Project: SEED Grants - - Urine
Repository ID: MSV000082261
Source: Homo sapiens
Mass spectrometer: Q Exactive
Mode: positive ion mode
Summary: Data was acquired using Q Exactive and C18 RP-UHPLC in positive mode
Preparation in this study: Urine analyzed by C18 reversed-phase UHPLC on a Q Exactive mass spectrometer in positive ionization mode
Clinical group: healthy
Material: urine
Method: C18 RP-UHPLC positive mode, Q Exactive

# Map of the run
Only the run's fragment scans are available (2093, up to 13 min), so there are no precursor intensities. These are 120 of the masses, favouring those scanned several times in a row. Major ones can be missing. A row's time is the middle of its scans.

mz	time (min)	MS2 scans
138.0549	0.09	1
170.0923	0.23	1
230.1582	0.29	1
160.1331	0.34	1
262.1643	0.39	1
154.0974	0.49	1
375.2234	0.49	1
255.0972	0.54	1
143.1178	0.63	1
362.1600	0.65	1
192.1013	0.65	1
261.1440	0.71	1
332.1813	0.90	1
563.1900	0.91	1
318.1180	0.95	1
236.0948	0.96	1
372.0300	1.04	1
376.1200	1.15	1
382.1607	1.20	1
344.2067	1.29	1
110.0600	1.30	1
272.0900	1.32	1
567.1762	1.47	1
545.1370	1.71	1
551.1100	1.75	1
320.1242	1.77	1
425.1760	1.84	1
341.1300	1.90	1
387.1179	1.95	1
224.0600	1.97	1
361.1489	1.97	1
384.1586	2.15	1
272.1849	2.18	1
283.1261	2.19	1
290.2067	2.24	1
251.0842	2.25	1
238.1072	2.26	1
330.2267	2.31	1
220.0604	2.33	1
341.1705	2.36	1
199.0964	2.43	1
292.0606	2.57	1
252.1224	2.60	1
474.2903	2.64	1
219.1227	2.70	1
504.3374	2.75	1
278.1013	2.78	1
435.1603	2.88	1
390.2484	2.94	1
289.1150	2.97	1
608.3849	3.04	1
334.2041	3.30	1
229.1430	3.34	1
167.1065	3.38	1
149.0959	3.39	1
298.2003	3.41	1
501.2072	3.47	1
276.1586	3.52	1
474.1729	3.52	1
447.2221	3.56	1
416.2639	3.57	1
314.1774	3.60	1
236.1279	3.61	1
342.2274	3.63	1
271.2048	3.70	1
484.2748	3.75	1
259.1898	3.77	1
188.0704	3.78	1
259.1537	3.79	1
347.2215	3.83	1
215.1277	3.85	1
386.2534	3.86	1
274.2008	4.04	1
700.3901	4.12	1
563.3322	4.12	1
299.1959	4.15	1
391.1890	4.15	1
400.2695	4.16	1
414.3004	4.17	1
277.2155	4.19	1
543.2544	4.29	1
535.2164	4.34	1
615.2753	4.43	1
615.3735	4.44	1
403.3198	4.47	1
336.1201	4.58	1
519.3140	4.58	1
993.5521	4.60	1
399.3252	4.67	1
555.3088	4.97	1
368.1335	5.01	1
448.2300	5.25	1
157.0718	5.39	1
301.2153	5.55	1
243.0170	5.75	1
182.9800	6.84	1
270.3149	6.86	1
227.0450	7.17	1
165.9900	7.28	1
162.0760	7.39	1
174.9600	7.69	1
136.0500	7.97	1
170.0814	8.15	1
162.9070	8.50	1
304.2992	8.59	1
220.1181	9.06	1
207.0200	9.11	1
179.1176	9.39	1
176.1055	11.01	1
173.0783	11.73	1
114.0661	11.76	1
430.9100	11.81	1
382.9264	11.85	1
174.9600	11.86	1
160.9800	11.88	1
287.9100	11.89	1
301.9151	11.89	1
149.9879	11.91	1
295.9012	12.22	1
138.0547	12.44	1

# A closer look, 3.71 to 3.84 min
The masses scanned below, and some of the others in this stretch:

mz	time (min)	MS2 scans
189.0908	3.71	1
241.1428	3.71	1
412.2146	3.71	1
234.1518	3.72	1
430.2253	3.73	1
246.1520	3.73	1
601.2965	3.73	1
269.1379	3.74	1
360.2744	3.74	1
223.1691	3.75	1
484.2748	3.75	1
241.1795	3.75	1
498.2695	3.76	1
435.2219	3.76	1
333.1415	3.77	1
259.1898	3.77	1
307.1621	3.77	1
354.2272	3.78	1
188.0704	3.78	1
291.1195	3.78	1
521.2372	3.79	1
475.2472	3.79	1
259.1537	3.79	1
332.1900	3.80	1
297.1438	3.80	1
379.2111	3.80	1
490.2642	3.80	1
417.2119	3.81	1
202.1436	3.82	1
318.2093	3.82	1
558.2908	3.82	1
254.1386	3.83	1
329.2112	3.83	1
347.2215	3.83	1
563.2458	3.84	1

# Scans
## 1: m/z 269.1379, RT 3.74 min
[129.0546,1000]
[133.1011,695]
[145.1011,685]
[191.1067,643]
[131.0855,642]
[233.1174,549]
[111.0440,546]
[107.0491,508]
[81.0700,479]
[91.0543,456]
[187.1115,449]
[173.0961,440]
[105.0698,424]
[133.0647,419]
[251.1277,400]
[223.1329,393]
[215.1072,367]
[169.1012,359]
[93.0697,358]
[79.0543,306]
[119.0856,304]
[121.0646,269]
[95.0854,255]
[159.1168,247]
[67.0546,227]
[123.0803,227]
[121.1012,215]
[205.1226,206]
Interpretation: Likely formula C14H20O5 ([M+H]+, ion C14H21O5+). (p = 0.80).
Annotated peaks: 67.0546 C5H7+; 79.0543 C6H7+; 81.0700 C6H9+; 91.0543 C7H7+; 93.0697 C7H9+; 95.0854 C7H11+; 105.0698 C8H9+; 107.0491 C7H7O+; 111.0440 C6H7O2+; 119.0856 C9H11+; 121.0646 C8H9O+; 121.1012 C9H13+; 123.0803 C8H11O+; 129.0546 C6H9O3+; 131.0855 C10H11+; 133.0647 C9H9O+; 133.1011 C10H13+; 145.1011 C11H13+; 159.1168 C12H15+; 169.1012 C13H13+; 173.0961 C12H13O+; 187.1115 C13H15O+; 191.1067 C12H15O2+; 205.1226 C13H17O2+; 215.1072 C14H15O2+; 223.1329 C13H19O3+; 233.1174 C14H17O3+; 251.1277 C14H19O4+

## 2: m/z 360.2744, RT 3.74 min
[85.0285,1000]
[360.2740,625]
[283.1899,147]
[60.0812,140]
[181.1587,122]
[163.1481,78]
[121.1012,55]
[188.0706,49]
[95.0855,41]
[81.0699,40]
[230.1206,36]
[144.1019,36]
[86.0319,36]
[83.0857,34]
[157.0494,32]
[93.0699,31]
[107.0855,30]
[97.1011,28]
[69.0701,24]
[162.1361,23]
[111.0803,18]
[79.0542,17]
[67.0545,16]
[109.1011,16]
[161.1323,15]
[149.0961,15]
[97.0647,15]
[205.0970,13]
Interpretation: CAR 12:0;O, C19H37NO5, [M+H]+; acylcarnitine by its class-specific fragments. The places of the oxygens and of any double bond are not determined.
Annotated peaks: 60.0812 C3H10N+; 85.0285 C4H5O2+; 95.0855 C7H11+; 121.1012 C9H13+; 163.1481 C12H19+; 181.1587 C12H21O+; 283.1899 C16H27O4+; 360.2740 precursor

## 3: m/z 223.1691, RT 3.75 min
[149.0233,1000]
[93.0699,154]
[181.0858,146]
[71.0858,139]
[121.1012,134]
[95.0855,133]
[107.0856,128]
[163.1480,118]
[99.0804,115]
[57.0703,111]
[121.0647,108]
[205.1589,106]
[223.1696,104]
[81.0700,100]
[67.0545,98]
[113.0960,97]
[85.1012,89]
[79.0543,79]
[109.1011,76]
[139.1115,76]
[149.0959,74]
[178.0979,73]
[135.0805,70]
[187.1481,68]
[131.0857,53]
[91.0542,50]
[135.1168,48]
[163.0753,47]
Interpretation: The ion is C14H23O2+. (p = 0.97).
Annotated peaks: 57.0703 C4H9+; 67.0545 C5H7+; 71.0858 C5H11+; 79.0543 C6H7+; 81.0700 C6H9+; 85.1012 C6H13+; 91.0542 C7H7+; 93.0699 C7H9+; 95.0855 C7H11+; 99.0804 C6H11O+; 107.0856 C8H11+; 109.1011 C8H13+; 113.0960 C7H13O+; 121.0647 C8H9O+; 121.1012 C9H13+; 135.0805 C9H11O+; 135.1168 C10H15+; 139.1115 C9H15O+; 149.0959 C10H13O+; 163.1480 C12H19+; 187.1481 C14H19+; 205.1589 C14H21O+; 223.1696 precursor

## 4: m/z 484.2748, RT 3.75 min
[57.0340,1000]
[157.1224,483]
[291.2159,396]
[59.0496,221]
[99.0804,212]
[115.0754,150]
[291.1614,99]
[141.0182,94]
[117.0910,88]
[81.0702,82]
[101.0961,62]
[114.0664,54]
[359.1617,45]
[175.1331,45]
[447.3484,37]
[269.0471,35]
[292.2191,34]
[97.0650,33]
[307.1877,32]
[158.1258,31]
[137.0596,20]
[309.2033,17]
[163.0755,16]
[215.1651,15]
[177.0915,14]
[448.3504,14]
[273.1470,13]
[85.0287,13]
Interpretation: Likely formula C21H38O11 ([M+NH4]+, ion C21H42NO11+). (p = 0.98).
Annotated peaks: 57.0340 C3H5O+; 59.0496 C3H7O+; 81.0702 C6H9+; 99.0804 C6H11O+; 101.0961 C6H13O+; 115.0754 C6H11O2+; 117.0910 C6H13O2+; 141.0182 C6H5O4+; 157.1224 C9H17O2+; 175.1331 C9H19O3+; 291.2159 C15H31O5+

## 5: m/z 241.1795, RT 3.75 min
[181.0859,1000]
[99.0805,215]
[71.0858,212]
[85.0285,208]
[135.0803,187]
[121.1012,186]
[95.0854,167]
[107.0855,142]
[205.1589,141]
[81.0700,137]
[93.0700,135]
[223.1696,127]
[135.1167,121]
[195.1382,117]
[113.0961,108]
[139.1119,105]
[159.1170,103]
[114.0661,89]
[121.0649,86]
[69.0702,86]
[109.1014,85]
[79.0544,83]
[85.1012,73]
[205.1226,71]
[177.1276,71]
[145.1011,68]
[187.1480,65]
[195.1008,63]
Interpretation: The ion is C14H25O3+. (p = 0.98).
Annotated peaks: 69.0702 C5H9+; 71.0858 C5H11+; 79.0544 C6H7+; 81.0700 C6H9+; 85.0285 C4H5O2+; 85.1012 C6H13+; 93.0700 C7H9+; 95.0854 C7H11+; 99.0805 C6H11O+; 107.0855 C8H11+; 109.1014 C8H13+; 113.0961 C7H13O+; 121.0649 C8H9O+; 121.1012 C9H13+; 135.1167 C10H15+; 139.1119 C9H15O+; 145.1011 C11H13+; 159.1170 C12H15+; 177.1276 C12H17O+; 187.1480 C14H19+; 195.1382 C12H19O2+; 205.1589 C14H21O+; 223.1696 C14H23O2+

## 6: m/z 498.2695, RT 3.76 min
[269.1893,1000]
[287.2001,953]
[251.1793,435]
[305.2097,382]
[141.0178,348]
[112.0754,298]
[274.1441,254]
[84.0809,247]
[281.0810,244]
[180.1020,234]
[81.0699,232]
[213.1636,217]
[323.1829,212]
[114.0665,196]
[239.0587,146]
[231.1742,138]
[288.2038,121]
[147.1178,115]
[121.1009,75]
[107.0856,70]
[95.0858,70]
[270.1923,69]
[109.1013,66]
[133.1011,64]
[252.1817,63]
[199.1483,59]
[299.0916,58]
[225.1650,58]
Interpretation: The ion is C25H40NO9+. (p = 0.93). Class: Steroids and steroid derivatives.
Annotated peaks: 81.0699 C6H9+; 95.0858 C7H11+; 107.0856 C8H11+; 109.1013 C8H13+; 121.1009 C9H13+; 133.1011 C10H13+; 141.0178 C6H5O4+; 180.1020 C10H14NO2+; 199.1483 C15H19+; 213.1636 C16H21+; 231.1742 C16H23O+; 239.0587 C14H9NO3+•; 251.1793 C19H23+; 269.1893 C19H25O+; 274.1441 C16H20NO3+; 287.2001 C19H27O2+; 305.2097 C19H29O3+

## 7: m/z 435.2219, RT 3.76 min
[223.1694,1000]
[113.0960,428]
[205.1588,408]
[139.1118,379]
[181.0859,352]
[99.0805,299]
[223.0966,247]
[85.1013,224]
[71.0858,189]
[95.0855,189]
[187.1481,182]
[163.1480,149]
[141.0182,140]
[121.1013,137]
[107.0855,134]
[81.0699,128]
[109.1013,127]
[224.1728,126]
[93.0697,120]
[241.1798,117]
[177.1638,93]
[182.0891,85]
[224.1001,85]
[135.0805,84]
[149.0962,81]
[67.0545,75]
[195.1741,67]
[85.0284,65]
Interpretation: Likely formula C20H34O10 ([M+H]+, ion C20H35O10+). (p = 0.90).
Annotated peaks: 67.0545 C5H7+; 71.0858 C5H11+; 81.0699 C6H9+; 85.0284 C4H5O2+; 85.1013 C6H13+; 93.0697 C7H9+; 95.0855 C7H11+; 99.0805 C6H11O+; 107.0855 C8H11+; 109.1013 C8H13+; 113.0960 C7H13O+; 121.1013 C9H13+; 135.0805 C9H11O+; 139.1118 C9H15O+; 141.0182 C6H5O4+; 149.0962 C10H13O+; 163.1480 C12H19+; 177.1638 C13H21+; 181.0859 C10H13O3+; 187.1481 C14H19+; 195.1741 C13H23O+; 205.1588 C14H21O+; 223.0966 C12H15O4+; 223.1694 C14H23O2+; 241.1798 C14H25O3+

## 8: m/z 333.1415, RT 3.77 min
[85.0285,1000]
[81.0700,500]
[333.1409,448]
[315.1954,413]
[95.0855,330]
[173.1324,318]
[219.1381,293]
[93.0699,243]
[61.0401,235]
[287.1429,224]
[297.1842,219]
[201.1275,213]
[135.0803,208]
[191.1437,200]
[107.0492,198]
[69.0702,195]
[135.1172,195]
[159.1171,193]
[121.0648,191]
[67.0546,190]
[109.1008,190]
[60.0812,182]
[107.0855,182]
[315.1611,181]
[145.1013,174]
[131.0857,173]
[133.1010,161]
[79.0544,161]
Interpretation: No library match. No formula scored well. Low-mass fragments fit 145.1013 C11H13+, 135.1172 C10H15+, 133.1010 C10H13+, 131.0857 C10H11+, 121.0648 C8H9O+, 109.1008 C8H13+, 107.0855 C8H11+, 107.0492 C7H7O+, 95.0855 C7H11+, 93.0699 C7H9+, 85.0285 C4H5O2+, 81.0700 C6H9+, 79.0544 C6H7+, 69.0702 C5H9+, 67.0546 C5H7+, 60.0812 C3H10N+.

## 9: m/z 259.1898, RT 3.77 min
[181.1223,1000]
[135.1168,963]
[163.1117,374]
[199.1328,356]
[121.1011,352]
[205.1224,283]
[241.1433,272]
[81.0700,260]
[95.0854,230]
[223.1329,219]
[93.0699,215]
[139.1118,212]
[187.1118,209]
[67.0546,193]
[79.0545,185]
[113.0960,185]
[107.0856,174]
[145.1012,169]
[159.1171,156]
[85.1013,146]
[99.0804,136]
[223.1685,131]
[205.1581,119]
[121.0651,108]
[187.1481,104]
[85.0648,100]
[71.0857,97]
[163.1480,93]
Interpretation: Tentative composition C14H27O4+. (p = 0.59).
Annotated peaks: 67.0546 C5H7+; 71.0857 C5H11+; 79.0545 C6H7+; 81.0700 C6H9+; 85.0648 C5H9O+; 85.1013 C6H13+; 93.0699 C7H9+; 95.0854 C7H11+; 99.0804 C6H11O+; 107.0856 C8H11+; 113.0960 C7H13O+; 121.0651 C8H9O+; 121.1011 C9H13+; 135.1168 C10H15+; 139.1118 C9H15O+; 145.1012 C11H13+; 159.1171 C12H15+; 163.1117 C11H15O+; 163.1480 C12H19+; 181.1223 C11H17O2+; 187.1481 C14H19+; 199.1328 C11H19O3+; 205.1581 C14H21O+; 223.1685 C14H23O2+

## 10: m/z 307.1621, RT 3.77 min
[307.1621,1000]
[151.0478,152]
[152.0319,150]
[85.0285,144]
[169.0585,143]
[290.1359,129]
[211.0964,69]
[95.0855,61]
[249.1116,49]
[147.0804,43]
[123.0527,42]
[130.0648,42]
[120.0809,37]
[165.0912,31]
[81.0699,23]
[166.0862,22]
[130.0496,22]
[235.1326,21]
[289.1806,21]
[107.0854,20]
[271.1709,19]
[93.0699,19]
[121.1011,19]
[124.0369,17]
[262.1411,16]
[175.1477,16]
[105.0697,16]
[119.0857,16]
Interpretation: Likely formula C14H24N2O4 ([M+Na]+, ion C14H24N2NaO4+). (p = 0.97).
Annotated peaks: 81.0699 C6H9+; 85.0285 C4H5O2+; 93.0699 C7H9+; 95.0855 C7H11+; 105.0697 C8H9+; 107.0854 C8H11+; 119.0857 C9H11+; 120.0809 C8H10N+; 121.1011 C9H13+; 123.0527 C4H8N2NaO+; 124.0369 C4H7NNaO2+; 130.0496 C5H8NO3+; 130.0648 C9H8N+; 147.0804 C10H11O+; 151.0478 C5H8N2NaO2+; 152.0319 C5H7NNaO3+; 165.0912 C10H13O2+; 166.0862 C9H12NO2+; 169.0585 C5H10N2NaO3+; 175.1477 C13H19+; 211.0964 C11H15O4+; 235.1326 C14H19O3+; 262.1411 C13H21NNaO3+; 290.1359 C14H21NNaO4+; 307.1621 precursor

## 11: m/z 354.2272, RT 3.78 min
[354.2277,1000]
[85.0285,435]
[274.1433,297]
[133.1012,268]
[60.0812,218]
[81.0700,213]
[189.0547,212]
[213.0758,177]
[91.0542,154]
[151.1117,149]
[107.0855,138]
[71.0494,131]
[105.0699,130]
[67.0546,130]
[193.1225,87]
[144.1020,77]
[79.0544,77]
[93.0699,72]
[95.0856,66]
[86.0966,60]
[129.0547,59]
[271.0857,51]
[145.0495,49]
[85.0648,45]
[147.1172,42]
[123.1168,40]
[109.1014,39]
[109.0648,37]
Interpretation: Fragments are those of a acylcarnitine. Mass fits CAR 12:3;O, C19H31NO5, as [M+H]+.
Annotated peaks: 60.0812 C3H10N+; 67.0546 C5H7+; 71.0494 C4H7O+; 79.0544 C6H7+; 81.0700 C6H9+; 85.0285 C4H5O2+; 85.0648 C5H9O+; 86.0966 C5H12N+; 91.0542 C7H7+; 93.0699 C7H9+; 95.0856 C7H11+; 105.0699 C8H9+; 107.0855 C8H11+; 109.0648 C7H9O+; 109.1014 C8H13+; 123.1168 C9H15+; 129.0547 C6H9O3+; 133.1012 C10H13+; 144.1020 C7H14NO2+; 145.0495 C6H9O4+; 147.1172 C11H15+; 151.1117 C10H15O+; 189.0547 C11H9O3+; 193.1225 C12H17O2+; 213.0758 C10H13O5+; 274.1433 C16H20NO3+; 354.2277 precursor

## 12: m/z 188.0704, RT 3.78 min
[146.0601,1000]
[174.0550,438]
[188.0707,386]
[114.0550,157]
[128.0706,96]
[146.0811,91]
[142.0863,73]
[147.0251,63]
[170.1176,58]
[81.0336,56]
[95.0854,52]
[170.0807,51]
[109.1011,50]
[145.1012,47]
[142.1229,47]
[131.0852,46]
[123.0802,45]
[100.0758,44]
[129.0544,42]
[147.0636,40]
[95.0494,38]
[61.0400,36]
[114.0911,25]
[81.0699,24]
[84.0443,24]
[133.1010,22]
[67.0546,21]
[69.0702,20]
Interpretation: The ion is C11H10NO2+. Possibly formed in the source. (p = 1.00).
Annotated peaks: 81.0336 C5H5O+; 146.0601 C9H8NO+; 174.0550 C10H8NO2+; 188.0707 precursor

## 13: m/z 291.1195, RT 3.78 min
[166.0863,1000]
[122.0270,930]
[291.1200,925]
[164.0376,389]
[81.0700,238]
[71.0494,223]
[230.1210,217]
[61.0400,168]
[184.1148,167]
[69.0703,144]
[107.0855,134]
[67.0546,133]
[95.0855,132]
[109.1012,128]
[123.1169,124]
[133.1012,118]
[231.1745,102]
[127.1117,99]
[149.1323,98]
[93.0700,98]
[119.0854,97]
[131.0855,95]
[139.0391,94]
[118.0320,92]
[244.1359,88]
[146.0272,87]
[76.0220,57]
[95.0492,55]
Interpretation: Elutes with scan 1, and together they fit one molecule, C14H20O5, as [M+H]+ there and [M+Na]+ here. That would make the ion C14H20NaO5+.

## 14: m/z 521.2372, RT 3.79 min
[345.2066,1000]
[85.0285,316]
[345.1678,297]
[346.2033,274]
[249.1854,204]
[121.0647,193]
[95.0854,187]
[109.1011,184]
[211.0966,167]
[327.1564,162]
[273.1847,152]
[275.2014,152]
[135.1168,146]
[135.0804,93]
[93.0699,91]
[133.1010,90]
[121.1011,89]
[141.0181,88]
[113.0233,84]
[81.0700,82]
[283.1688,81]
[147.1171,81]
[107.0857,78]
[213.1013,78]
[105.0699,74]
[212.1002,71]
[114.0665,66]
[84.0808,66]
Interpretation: The ion is C27H37O10+. (p = 0.96).
Annotated peaks: 81.0700 C6H9+; 85.0285 C4H5O2+; 93.0699 C7H9+; 95.0854 C7H11+; 105.0699 C8H9+; 107.0857 C8H11+; 109.1011 C8H13+; 113.0233 C5H5O3+; 121.0647 C8H9O+; 121.1011 C9H13+; 133.1010 C10H13+; 135.0804 C9H11O+; 135.1168 C10H15+; 141.0181 C6H5O4+; 147.1171 C11H15+; 211.0966 C11H15O4+; 249.1854 C16H25O2+; 273.1847 C18H25O2+; 275.2014 C18H27O2+; 283.1688 C19H23O2+; 345.1678 C20H25O5+; 345.2066 C21H29O4+

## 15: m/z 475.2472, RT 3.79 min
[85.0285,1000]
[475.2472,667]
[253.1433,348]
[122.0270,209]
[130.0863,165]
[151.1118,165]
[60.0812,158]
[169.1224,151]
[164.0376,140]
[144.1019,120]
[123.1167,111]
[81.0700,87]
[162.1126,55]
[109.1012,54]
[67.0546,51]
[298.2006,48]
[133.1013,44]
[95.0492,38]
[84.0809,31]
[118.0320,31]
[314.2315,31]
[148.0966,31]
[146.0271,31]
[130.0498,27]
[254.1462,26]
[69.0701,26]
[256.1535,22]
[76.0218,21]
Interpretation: Likely formula C22H38N2O7S ([M+H]+, ion C22H39N2O7S+). (p = 0.79).
Possible structures for C22H38N2O7S [M+H]+ (probability): CCCCCC=CC(CC(=O)OC(CC(=O)[O-])C[N+](C)(C)C)SCC(NC(C)=O)C(=O)O (in silico) (15%); something else (85%)
Annotated peaks: 60.0812 C3H10N+; 67.0546 C5H7+; 81.0700 C6H9+; 85.0285 C4H5O2+; 109.1012 C8H13+; 122.0270 C3H8NO2S+; 123.1167 C9H15+; 130.0863 C6H12NO2+; 133.1013 C10H13+; 144.1019 C7H14NO2+; 151.1118 C10H15O+; 162.1126 C7H16NO3+; 164.0376 C5H10NO3S+; 169.1224 C10H17O2+; 253.1433 C14H21O4+; 298.2006 C16H28NO4+; 475.2472 precursor

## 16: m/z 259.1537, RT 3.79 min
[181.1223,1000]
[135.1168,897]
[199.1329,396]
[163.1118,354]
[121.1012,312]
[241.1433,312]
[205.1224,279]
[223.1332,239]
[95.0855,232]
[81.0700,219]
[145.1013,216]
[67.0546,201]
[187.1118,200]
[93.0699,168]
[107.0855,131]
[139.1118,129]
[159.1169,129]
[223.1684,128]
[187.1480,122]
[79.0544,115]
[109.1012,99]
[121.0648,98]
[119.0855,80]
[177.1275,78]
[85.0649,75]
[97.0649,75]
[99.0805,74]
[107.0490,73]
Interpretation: Likely formula C13H22O5 ([M+H]+, ion C13H23O5+). (p = 0.97).
Possible structures for C13H22O5 [M+H]+ (probability): 7-[(2R,5R)-5-(carboxymethyl)oxolan-2-yl]heptanoic acid, O=C(O)CCCCCCC1CCC(CC(=O)O)O1 (38%); something else (62%)
Annotated peaks: 67.0546 C5H7+; 79.0544 C6H7+; 81.0700 C6H9+; 85.0649 C5H9O+; 93.0699 C7H9+; 95.0855 C7H11+; 97.0649 C6H9O+; 99.0805 C6H11O+; 107.0490 C7H7O+; 107.0855 C8H11+; 109.1012 C8H13+; 119.0855 C9H11+; 121.0648 C8H9O+; 121.1012 C9H13+; 135.1168 C10H15+; 139.1118 C9H15O+; 145.1013 C11H13+; 159.1169 C12H15+; 163.1118 C11H15O+; 177.1275 C12H17O+; 181.1223 C11H17O2+; 187.1118 C13H15O+; 199.1329 C11H19O3+; 205.1224 C13H17O2+; 223.1332 C13H19O3+; 241.1433 C13H21O4+

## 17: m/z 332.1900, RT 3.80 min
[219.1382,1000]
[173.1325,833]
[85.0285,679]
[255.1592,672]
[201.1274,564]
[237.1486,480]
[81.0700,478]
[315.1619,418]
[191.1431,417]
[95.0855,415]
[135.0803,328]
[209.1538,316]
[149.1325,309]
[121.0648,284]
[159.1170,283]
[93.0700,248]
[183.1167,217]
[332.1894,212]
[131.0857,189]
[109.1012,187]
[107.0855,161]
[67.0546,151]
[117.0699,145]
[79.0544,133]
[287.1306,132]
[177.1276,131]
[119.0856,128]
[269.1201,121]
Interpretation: The ion is C16H30NO4S+. (p = 0.90).
Annotated peaks: 67.0546 C5H7+; 79.0544 C6H7+; 81.0700 C6H9+; 85.0285 C4H5O2+; 93.0700 C7H9+; 95.0855 C7H11+; 107.0855 C8H11+; 109.1012 C8H13+; 117.0699 C9H9+; 119.0856 C9H11+; 121.0648 C8H9O+; 131.0857 C10H11+; 135.0803 C9H11O+; 149.1325 C11H17+; 159.1170 C12H15+; 173.1325 C13H17+; 177.1276 C12H17O+; 183.1167 C14H15+; 191.1431 C13H19O+; 201.1274 C14H17O+; 209.1538 C13H21O2+; 219.1382 C14H19O2+; 237.1486 C14H21O3+; 255.1592 C14H23O4+; 269.1201 C14H21O3S+; 287.1306 C14H23O4S+; 315.1619 C16H27O4S+; 332.1894 precursor

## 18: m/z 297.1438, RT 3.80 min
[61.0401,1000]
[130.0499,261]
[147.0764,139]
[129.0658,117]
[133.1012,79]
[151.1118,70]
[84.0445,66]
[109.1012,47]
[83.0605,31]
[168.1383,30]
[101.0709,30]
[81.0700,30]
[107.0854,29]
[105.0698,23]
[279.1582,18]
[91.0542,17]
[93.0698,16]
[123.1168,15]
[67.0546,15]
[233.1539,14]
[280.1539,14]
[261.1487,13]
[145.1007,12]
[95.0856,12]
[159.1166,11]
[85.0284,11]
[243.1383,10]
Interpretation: Tentative composition C14H21N2O5+. The call may need more than this one scan. (p = 0.69).
Annotated peaks: 84.0445 C4H6NO+; 109.1012 C8H13+; 129.0658 C5H9N2O2+; 130.0499 C5H8NO3+; 133.1012 C10H13+; 147.0764 C5H11N2O3+; 151.1118 C10H15O+

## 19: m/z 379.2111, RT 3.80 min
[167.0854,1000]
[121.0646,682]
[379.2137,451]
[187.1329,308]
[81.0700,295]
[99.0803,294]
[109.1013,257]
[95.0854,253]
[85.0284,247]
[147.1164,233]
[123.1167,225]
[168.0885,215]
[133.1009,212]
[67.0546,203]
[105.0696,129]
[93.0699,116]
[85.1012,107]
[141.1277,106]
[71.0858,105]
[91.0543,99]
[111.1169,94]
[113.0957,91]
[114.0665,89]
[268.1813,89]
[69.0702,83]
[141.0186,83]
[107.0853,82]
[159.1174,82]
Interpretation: The ion is C21H31O6+. (p = 0.98).
Annotated peaks: 67.0546 C5H7+; 69.0702 C5H9+; 71.0858 C5H11+; 81.0700 C6H9+; 85.0284 C4H5O2+; 85.1012 C6H13+; 91.0543 C7H7+; 93.0699 C7H9+; 95.0854 C7H11+; 99.0803 C6H11O+; 105.0696 C8H9+; 107.0853 C8H11+; 109.1013 C8H13+; 111.1169 C8H15+; 113.0957 C7H13O+; 121.0646 C8H9O+; 123.1167 C9H15+; 133.1009 C10H13+; 141.0186 C6H5O4+; 141.1277 C9H17O+; 147.1164 C11H15+; 159.1174 C12H15+; 167.0854 C13H11+; 187.1329 C10H19O3+; 379.2137 precursor

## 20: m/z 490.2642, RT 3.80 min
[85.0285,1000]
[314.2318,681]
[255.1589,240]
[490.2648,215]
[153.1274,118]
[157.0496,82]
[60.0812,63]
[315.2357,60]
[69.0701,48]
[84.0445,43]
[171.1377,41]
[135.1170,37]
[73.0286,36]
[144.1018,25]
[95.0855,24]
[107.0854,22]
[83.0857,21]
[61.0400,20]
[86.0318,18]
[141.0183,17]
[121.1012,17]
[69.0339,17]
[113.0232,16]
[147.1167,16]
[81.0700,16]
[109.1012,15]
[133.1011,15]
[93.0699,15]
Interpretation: The ion is C23H40NO10+. (p = 0.94).
Annotated peaks: 60.0812 C3H10N+; 69.0701 C5H9+; 84.0445 C4H6NO+; 85.0285 C4H5O2+; 153.1274 C10H17O+; 157.0496 C7H9O4+; 171.1377 C10H19O2+; 255.1589 C14H23O4+; 314.2318 C17H32NO4+; 490.2648 precursor

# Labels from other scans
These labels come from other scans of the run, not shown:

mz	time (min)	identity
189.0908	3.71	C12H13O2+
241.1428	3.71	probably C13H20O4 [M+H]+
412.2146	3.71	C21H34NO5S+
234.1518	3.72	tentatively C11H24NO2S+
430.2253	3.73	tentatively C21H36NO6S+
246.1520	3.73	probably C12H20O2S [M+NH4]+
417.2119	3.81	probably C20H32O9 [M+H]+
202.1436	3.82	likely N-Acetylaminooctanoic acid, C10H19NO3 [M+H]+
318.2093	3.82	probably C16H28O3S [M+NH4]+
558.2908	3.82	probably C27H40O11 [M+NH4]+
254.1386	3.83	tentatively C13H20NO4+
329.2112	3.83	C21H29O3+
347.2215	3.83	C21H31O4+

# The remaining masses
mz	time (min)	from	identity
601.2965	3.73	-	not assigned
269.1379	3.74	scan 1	probably C14H20O5 [M+H]+
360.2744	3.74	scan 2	CAR 12:0;O, C19H37NO5 [M+H]+
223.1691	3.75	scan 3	C14H23O2+
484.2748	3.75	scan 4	probably C21H38O11 [M+NH4]+
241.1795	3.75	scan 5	C14H25O3+
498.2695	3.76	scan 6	C25H40NO9+
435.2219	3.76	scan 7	probably C20H34O10 [M+H]+
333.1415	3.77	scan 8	not assigned
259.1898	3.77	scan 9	tentatively C14H27O4+
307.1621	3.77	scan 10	probably C14H24N2O4 [M+Na]+
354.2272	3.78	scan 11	CAR 12:3;O, C19H31NO5 [M+H]+
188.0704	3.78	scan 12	C11H10NO2+
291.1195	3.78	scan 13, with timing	probably [M+Na]+ of the molecule that gives 269.1379 (C14H20O5)
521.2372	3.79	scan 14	C27H37O10+
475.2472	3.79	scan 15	probably C22H38N2O7S [M+H]+
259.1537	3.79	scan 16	probably C13H22O5 [M+H]+
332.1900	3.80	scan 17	C16H30NO4S+
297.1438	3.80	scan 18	tentatively C14H21N2O5+
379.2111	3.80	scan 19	C21H31O6+
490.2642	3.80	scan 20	C23H40NO10+
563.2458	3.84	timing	probably [M+Na]+ of the molecule that gives 558.2908 (C27H40O11)

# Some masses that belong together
- At 3.74 min, 2 masses probably come from one molecule, C14H20O5: 269.1379 [M+H]+ and 291.1195 [M+Na]+.
- At 3.82 min, 2 masses probably come from one molecule, C27H40O11: 558.2908 [M+NH4]+ and 563.2458 [M+Na]+.